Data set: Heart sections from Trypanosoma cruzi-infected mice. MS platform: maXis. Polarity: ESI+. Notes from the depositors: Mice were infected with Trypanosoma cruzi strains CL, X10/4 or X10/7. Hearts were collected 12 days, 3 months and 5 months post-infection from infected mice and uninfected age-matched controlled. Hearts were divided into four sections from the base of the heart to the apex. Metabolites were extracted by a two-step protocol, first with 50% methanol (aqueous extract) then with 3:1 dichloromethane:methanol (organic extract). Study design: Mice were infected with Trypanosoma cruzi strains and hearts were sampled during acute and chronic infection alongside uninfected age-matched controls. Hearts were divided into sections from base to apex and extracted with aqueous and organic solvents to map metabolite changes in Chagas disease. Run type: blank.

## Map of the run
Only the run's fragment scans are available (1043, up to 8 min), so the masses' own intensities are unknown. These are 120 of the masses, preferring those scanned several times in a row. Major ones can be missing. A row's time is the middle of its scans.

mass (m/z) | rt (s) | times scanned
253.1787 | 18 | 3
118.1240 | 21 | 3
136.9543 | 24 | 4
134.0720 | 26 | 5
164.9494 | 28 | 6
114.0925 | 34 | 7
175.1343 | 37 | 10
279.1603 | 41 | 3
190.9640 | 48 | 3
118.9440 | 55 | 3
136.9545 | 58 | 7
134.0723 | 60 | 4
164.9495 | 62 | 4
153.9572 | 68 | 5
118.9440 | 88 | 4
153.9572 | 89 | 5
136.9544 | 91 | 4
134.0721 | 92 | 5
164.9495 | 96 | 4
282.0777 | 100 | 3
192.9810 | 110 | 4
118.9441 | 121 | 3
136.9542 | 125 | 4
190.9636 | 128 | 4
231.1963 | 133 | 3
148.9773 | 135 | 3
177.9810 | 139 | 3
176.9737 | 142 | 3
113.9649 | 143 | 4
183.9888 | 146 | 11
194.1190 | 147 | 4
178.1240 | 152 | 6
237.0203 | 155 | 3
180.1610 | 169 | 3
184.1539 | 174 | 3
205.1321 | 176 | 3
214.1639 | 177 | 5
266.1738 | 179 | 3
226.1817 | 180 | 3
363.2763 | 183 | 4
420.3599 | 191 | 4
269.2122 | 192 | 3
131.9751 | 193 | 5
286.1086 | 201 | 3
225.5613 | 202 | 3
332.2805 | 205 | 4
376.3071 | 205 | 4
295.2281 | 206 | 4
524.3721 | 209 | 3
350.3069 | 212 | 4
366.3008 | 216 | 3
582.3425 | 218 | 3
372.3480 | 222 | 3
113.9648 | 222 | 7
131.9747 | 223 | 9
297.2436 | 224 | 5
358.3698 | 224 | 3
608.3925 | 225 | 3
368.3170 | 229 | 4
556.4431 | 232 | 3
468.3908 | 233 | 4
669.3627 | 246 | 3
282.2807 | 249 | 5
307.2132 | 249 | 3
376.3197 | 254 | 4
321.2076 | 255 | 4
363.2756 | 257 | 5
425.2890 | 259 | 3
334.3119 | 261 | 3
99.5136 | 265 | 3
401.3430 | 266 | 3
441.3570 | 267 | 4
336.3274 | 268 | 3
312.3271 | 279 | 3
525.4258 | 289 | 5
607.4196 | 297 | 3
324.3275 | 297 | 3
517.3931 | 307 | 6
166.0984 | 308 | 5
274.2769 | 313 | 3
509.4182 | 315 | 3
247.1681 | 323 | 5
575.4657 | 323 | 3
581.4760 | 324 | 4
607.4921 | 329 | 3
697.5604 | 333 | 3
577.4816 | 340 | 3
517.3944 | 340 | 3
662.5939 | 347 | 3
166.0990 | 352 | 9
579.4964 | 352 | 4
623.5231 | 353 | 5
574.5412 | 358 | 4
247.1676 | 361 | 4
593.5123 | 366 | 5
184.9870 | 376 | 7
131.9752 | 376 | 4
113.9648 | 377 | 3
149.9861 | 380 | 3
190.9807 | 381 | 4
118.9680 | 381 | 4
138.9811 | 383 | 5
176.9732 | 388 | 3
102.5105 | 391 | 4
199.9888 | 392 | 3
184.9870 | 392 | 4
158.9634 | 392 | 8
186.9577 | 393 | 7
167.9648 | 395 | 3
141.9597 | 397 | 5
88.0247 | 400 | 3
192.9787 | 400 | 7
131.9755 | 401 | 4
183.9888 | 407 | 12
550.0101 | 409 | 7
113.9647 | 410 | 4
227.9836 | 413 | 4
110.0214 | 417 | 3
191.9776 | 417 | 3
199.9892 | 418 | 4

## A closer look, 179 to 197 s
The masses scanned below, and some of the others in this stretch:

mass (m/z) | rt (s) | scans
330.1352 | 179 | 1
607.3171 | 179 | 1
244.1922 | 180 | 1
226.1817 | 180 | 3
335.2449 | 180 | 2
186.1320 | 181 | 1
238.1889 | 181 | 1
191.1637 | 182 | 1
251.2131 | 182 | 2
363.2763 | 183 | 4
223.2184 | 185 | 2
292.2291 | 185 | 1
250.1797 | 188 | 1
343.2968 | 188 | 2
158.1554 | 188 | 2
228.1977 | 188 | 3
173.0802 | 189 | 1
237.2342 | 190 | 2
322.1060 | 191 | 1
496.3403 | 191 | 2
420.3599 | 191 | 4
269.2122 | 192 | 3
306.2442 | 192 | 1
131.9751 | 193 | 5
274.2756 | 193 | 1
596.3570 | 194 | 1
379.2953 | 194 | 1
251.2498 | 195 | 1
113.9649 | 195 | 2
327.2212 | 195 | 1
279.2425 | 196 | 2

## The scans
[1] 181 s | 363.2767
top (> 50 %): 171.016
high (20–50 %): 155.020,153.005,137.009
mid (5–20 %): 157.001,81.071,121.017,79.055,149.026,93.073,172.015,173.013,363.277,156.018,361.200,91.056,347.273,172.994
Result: Low-mass fragments fit 81.071 C6H9+, 79.055 C6H7+.

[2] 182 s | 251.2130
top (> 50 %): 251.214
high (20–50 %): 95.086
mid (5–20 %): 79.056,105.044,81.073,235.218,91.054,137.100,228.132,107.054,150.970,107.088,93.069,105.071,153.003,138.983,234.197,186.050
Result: Ranked ion formulas (unconfirmed): C15H27N2O+ 0.19. Low-mass fragments fit 105.071 C8H9+, 95.086 C7H11+, 79.056 C6H7+.

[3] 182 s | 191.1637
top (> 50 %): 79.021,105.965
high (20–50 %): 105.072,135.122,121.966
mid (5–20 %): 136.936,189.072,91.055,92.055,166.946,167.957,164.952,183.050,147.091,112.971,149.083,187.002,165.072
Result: Unassigned.

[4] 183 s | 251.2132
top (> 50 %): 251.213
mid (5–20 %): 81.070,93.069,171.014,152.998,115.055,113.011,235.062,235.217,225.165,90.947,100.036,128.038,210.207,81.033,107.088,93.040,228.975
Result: Unassigned.

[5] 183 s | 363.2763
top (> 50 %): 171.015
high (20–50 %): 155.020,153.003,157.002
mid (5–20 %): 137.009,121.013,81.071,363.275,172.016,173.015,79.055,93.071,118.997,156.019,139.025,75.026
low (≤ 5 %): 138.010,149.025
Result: Low-mass fragments fit 93.071 C7H9+, 81.071 C6H9+, 79.055 C6H7+.

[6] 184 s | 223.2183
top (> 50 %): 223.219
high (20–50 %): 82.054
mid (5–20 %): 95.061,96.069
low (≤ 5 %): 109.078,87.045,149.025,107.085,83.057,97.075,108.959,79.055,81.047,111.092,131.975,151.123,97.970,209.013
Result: Tentative composition C14H27N2+.
Fragment ions: 223.219 precursor | 151.123 C9H15N2+ loss of C5H12 | 111.092 C6H11N2+ | 107.085 C8H11+ | 95.061 C5H7N2+ | 79.055 C6H7+
Possible structures (probability): 1-decyl-3-methylimidazolium, CCCCCCCCCCn1cc[n+](C)c1 as [M]+: 0.07 | 2-undecyl-1H-imidazole, CCCCCCCCCCCc1ncc[nH]1 as [M+H]+: 0.03 | 2-undecan-3-yl-1H-imidazole, CCCCCCCCC(CC)c1ncc[nH]1 as [M+H]+: 0.03 | something else: 0.87

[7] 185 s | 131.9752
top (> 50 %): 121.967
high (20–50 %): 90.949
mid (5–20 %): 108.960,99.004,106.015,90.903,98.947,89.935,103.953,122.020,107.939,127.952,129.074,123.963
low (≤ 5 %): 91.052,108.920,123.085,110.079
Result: Reads as inorganic or metal-containing ion. This scan alone may not settle the call.

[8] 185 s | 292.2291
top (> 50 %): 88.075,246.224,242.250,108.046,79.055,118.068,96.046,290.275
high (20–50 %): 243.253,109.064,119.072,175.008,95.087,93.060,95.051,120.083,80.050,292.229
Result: Tentative composition C18H30NO2+. Much of the strong signal is not assigned to this ion.

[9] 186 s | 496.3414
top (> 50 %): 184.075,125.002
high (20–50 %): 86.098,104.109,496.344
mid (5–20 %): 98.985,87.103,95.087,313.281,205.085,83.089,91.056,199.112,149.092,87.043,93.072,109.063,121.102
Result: Composition C24H51NO7P+; not identified further. Likely class: Glycerophospholipids.
Fragment ions: 496.344 precursor | 205.085 C12H13O3+ | 199.112 C14H15O+ | 121.102 C9H13+ | 104.109 C5H14NO+ | 98.985 H4O4P+ | 93.072 C7H9+ | 87.043 C4H7O2+

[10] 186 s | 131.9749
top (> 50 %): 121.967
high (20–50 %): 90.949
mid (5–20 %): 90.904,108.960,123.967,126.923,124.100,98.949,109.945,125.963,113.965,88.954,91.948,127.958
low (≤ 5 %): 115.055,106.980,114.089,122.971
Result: Reads as inorganic or metal-containing ion. This scan alone may not settle the call.

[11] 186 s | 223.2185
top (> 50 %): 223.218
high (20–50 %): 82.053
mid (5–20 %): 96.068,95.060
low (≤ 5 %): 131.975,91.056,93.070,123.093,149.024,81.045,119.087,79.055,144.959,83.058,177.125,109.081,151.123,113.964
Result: Ranked ion formulas (unconfirmed): C14H27N2+ 0.69. The first would be C14H26N2 as [M+H]+. Assuming C14H27N2+: assigned product ions: 151.123 C9H15N2+, 123.093 C7H11N2+, 119.087 C9H11+, 95.060 C5H7N2+, 93.070 C7H9+, 91.056 C7H7+, 81.045 C4H5N2+, 79.055 C6H7+.

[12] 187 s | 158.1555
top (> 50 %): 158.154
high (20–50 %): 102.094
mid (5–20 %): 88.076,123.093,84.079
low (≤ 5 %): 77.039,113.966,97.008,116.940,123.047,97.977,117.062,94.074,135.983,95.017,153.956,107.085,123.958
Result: Tentative composition C9H20NO+. This scan alone may not settle the call.

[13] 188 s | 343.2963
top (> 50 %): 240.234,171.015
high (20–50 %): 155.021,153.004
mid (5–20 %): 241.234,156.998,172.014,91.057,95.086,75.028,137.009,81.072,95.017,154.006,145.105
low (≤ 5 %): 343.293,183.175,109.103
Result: Composition C19H39N2O3+; not identified further. Much of the strong signal is not assigned to this ion.

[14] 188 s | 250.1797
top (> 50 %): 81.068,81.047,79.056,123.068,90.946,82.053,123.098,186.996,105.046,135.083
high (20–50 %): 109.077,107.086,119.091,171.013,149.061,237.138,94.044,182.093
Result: Tentative composition C15H24NO2+. Much of the strong signal is not assigned to this ion.

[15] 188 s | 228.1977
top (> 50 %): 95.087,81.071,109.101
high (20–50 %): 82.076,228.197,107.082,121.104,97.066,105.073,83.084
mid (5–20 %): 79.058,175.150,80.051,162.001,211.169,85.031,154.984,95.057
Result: Composition C13H26NO2+; not identified further. This scan alone may not settle the call.
Fragment ions: 228.197 precursor | 211.169 C13H23O2+ loss of NH3 | 175.150 C13H19+ loss of 2 H2O + NH3 | 109.101 C8H13+ | 97.066 C6H9O+ | 95.087 C7H11+ | 81.071 C6H9+ | 80.051 C5H6N+

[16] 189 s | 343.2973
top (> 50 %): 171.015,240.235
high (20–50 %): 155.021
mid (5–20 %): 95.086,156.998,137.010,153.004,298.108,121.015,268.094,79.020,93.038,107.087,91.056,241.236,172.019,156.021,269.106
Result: Tentative composition C19H39N2O3+. Much of the strong signal is not assigned to this ion.

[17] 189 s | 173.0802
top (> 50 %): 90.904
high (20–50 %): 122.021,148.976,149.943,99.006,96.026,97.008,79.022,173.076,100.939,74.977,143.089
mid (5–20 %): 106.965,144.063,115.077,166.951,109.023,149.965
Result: No confident match or formula.

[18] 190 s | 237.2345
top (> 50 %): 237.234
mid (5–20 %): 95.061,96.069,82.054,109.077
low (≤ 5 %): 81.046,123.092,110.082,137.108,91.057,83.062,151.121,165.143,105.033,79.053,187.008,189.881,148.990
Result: Ion C15H29N2+, likely [M+H]+ of C15H28N2; structure open.
Fragment ions: 237.234 precursor | 137.108 C8H13N2+ | 123.092 C7H11N2+ | 109.077 C6H9N2+ | 95.061 C5H7N2+ | 81.046 C4H5N2+ | 79.053 C6H7+

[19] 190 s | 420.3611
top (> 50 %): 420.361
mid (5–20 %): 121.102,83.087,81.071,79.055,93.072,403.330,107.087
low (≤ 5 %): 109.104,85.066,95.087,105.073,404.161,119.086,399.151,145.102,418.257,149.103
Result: Low-mass fragments fit 145.102 C11H13+, 121.102 C9H13+, 119.086 C9H11+, 107.087 C8H11+, 95.087 C7H11+, 81.071 C6H9+, 79.055 C6H7+.

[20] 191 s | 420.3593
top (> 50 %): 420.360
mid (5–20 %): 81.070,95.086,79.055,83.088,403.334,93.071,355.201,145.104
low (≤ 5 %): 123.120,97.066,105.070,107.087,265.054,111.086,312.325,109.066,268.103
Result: Ranked ion formulas (unconfirmed): C25H46N3O2+ 0.81. The first would be C25H45N3O2 as [M+H]+. Assuming C25H46N3O2+: fragment formulas: 403.334 C25H43N2O2+, 312.325 C20H42NO+, 109.066 C7H9O+, 107.087 C8H11+, 105.070 C8H9+, 97.066 C6H9O+, 95.086 C7H11+, 93.071 C7H9+, 81.070 C6H9+, 79.055 C6H7+. Precursor loses NH3 to 403.334.

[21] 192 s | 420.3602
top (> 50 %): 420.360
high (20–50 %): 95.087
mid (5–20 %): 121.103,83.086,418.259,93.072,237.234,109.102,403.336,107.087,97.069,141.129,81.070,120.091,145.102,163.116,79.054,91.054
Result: Ranked ion formulas (unconfirmed): C25H46N3O2+ 0.68. The first would be C25H45N3O2 as [M+H]+. Assuming C25H46N3O2+: fragments: 403.336 C25H43N2O2+, 237.234 C15H29N2+, 145.102 C11H13+, 141.129 C9H17O+, 121.103 C9H13+, 109.102 C8H13+, 107.087 C8H11+, 95.087 C7H11+, 91.054 C7H7+, 83.086 C6H11+, 81.070 C6H9+, 79.054 C6H7+. Precursor loses NH3 to 403.336.

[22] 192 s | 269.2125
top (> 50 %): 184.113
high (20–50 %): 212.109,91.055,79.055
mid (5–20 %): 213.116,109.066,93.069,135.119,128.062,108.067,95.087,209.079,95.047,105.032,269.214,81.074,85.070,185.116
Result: Tentative composition C16H29O3+. This scan alone may not settle the call. Much of the strong signal is not assigned to this ion.

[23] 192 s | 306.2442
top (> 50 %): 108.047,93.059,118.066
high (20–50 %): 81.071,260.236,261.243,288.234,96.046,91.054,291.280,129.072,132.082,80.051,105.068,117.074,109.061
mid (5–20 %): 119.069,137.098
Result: Tentative composition C19H32NO2+. Much of the strong signal is not assigned to this ion.

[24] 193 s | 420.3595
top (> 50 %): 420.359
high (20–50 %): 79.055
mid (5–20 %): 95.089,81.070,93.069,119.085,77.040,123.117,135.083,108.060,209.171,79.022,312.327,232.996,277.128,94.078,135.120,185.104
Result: Low-mass fragments fit 79.055 C6H7+.

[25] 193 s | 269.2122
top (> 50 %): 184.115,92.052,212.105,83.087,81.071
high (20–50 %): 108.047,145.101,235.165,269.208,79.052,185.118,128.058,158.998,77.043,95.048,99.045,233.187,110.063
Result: Composition C16H29O3+; not identified further. This scan alone may not settle the call. Much of the strong signal is not assigned to this ion.

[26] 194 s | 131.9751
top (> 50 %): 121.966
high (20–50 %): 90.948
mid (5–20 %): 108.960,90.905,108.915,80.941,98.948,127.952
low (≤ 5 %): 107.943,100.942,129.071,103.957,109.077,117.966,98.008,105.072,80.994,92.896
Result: Reads as inorganic or metal-containing ion.

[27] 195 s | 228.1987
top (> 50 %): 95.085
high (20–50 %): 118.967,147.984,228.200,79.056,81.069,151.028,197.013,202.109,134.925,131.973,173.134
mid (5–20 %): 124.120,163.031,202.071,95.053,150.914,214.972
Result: No confident match or formula.

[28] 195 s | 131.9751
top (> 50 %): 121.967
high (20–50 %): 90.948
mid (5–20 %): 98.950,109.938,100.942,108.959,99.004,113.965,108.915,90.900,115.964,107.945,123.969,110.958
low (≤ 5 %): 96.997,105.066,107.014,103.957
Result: Reads as inorganic or metal-containing ion. This scan alone may not settle the call.

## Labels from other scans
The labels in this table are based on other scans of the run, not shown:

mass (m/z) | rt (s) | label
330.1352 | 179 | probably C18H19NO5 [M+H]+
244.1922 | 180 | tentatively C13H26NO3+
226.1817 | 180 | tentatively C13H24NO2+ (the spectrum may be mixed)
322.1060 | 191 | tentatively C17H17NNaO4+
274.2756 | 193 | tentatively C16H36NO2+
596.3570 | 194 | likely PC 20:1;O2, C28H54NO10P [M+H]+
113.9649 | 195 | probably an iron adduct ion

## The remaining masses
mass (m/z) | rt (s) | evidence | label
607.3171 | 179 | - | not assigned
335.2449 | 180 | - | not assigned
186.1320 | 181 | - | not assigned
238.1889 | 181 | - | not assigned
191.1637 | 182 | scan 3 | not assigned
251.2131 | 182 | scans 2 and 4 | not assigned
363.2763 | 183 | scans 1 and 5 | not assigned
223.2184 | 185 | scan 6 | tentatively C14H27N2+
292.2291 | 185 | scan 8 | tentatively C18H30NO2+ (the spectrum may be mixed)
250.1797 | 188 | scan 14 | tentatively C15H24NO2+ (the spectrum may be mixed)
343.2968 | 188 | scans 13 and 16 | probably C19H39N2O3+ (the spectrum may be mixed)
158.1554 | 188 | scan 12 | tentatively C9H20NO+
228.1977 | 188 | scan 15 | probably C13H26NO2+
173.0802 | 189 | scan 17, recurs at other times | not assigned (perhaps background, or a peak's tail)
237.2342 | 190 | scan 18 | probably C15H28N2 [M+H]+
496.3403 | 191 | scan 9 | C24H51NO7P+
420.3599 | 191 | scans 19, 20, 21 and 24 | not assigned
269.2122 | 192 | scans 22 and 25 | tentatively C16H29O3+ (the spectrum may be mixed)
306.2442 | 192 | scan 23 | tentatively C19H32NO2+ (the spectrum may be mixed)
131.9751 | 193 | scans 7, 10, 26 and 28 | probably an inorganic or metal-containing ion
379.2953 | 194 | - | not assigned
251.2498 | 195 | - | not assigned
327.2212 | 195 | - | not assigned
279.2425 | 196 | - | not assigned